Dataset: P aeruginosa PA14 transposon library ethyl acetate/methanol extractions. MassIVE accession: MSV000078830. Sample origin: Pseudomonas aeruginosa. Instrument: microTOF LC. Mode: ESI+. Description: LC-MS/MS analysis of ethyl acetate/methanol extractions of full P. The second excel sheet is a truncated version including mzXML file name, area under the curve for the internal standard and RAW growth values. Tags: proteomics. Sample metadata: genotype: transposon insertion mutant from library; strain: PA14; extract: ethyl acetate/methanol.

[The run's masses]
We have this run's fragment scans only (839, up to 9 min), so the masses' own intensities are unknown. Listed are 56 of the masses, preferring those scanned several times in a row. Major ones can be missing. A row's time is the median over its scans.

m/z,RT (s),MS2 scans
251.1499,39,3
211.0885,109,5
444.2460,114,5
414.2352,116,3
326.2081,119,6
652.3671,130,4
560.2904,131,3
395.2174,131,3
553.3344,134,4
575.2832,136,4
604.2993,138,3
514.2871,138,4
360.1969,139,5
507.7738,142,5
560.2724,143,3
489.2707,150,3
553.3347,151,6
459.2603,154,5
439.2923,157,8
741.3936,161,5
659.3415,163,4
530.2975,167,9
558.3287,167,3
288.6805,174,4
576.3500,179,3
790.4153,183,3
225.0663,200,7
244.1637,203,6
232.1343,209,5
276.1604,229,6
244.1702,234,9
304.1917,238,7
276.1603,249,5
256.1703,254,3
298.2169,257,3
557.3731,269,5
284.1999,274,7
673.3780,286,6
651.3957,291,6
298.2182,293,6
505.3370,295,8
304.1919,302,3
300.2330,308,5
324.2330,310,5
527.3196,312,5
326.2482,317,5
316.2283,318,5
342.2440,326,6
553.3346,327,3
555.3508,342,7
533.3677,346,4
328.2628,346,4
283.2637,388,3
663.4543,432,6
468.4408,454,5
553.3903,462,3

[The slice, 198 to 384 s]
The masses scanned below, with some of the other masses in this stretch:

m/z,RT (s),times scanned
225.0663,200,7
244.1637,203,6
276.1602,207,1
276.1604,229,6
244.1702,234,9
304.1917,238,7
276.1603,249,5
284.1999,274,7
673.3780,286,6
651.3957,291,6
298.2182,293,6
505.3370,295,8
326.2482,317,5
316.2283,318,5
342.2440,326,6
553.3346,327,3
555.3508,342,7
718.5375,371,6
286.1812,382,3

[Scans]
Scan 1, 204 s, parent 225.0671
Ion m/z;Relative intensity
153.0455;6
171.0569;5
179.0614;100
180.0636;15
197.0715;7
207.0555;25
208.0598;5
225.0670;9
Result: [M+H]+ of C13H8N2O2: phenazine-1-carboxylic acid, O=C(O)c1cccc2nc3ccccc3nc12. Confidence 0.95. Likely class: Diazanaphthalenes.
Candidates for C13H8N2O2 [M+H]+, with the chance of each:
phenazine-1-carboxylic acid, O=C(O)c1cccc2nc3ccccc3nc12, p=95%
not listed, p=5%
Peaks:
225.0670: C13H9N2O2+ precursor
207.0555: C13H7N2O+ loss of H2O
197.0715: C12H9N2O+ loss of CO
179.0614: C12H7N2+ loss of CH2O2
171.0569: C10H7N2O+ loss of C3H2O

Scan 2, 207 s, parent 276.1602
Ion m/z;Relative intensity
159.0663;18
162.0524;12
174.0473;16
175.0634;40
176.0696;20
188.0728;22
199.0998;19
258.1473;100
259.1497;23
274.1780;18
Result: Ion formula C16H22NO3+; adduct and structure open. Confidence 0.92.
Peaks:
258.1473: C16H20NO2+ loss of H2O
188.0728: C11H10NO2+ loss of C5H12O

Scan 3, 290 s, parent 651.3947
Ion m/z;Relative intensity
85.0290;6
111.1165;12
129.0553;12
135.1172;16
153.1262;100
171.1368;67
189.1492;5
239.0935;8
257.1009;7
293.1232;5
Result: Ion formula C32H59O13+; adduct and structure open. Confidence 1.00.
Peaks:
293.1232: C12H21O8+
257.1009: C12H17O6+
239.0935: C12H15O5+
189.1492: C10H21O3+
171.1368: C10H19O2+
153.1262: C10H17O+
135.1172: C10H15+
129.0553: C6H9O3+
111.1165: C8H15+
85.0290: C4H5O2+

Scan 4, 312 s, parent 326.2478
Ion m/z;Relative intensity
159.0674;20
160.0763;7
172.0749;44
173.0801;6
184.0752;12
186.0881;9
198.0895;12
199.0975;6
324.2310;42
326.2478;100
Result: Ion C22H32NO+, likely [M+H]+ of C22H31NO; structure open. Confidence 0.93. Likely class: Quinolines and derivatives.
Peaks:
326.2478: C22H32NO+ precursor
198.0895: C13H12NO+ loss of C9H20
184.0752: C12H10NO+ loss of C10H22
172.0749: C11H10NO+ loss of C11H22
160.0763: C10H10NO+ loss of C12H22

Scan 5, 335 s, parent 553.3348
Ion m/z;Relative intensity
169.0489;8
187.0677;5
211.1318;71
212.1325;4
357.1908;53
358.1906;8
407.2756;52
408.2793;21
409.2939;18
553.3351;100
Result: Ion C28H50NaO9+, likely [M+Na]+ of C28H50O9; structure open. Confidence 0.95. Likely class: Fatty Acyls.
Candidates for C28H50O9 [M+Na]+, with the chance of each:
CCCCCCC=CCC(CC(=O)OC(CCCCCCC)CC(=O)O)OC1OC(C)C(O)C(O)C1O, p=12%
CCCCCCCC=CC(CC(=O)O)OC(=O)CC(CCCCCCC)OC1OC(C)C(O)C(O)C1O (in silico), p=11%
not listed, p=77%
Peaks:
553.3351: C28H50NaO9+ precursor
407.2756: C22H40NaO5+ loss of C6H10O4

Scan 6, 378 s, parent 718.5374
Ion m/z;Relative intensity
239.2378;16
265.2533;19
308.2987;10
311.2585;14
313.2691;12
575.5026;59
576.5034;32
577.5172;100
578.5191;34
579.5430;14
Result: Ion formula C39H77NO8P+; adduct and structure open. Confidence 0.99. Likely class: Glycerophospholipids.
Peaks:
577.5172: C37H69O4+ loss of C2H8NO4P
575.5026: C37H67O4+
311.2585: C19H35O3+
265.2533: C18H33O+
239.2378: C16H31O+

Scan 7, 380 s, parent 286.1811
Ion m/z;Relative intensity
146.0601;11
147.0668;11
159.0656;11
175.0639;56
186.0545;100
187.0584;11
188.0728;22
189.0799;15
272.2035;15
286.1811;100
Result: Ion C18H24NO2+, likely [M+H]+ of C18H23NO2; structure open. Confidence 0.92. Likely class: Quinolines and derivatives.
Peaks:
286.1811: C18H24NO2+ precursor
188.0728: C11H10NO2+ loss of C7H14
186.0545: C11H8NO2+ loss of C7H16
146.0601: C9H8NO+ loss of C9H16O

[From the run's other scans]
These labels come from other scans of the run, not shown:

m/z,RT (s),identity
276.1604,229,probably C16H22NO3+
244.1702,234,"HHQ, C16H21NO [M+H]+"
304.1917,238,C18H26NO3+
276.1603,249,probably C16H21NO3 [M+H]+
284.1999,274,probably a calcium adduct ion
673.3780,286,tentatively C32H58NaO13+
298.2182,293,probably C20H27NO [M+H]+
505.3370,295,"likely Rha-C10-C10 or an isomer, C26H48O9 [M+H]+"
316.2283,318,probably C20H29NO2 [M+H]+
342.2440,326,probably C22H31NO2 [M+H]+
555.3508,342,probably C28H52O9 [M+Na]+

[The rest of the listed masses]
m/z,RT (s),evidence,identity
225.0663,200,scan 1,"phenazine-1-carboxylic acid, C13H8N2O2 [M+H]+"
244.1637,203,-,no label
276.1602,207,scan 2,C16H22NO3+
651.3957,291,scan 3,C32H59O13+
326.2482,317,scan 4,probably C22H31NO [M+H]+
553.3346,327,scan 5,probably C28H50O9 [M+Na]+
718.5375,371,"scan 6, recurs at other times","C39H77NO8P+ (perhaps background, or a peak's tail)"
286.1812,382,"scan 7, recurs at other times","probably C18H23NO2 [M+H]+ (perhaps background, or a peak's tail)"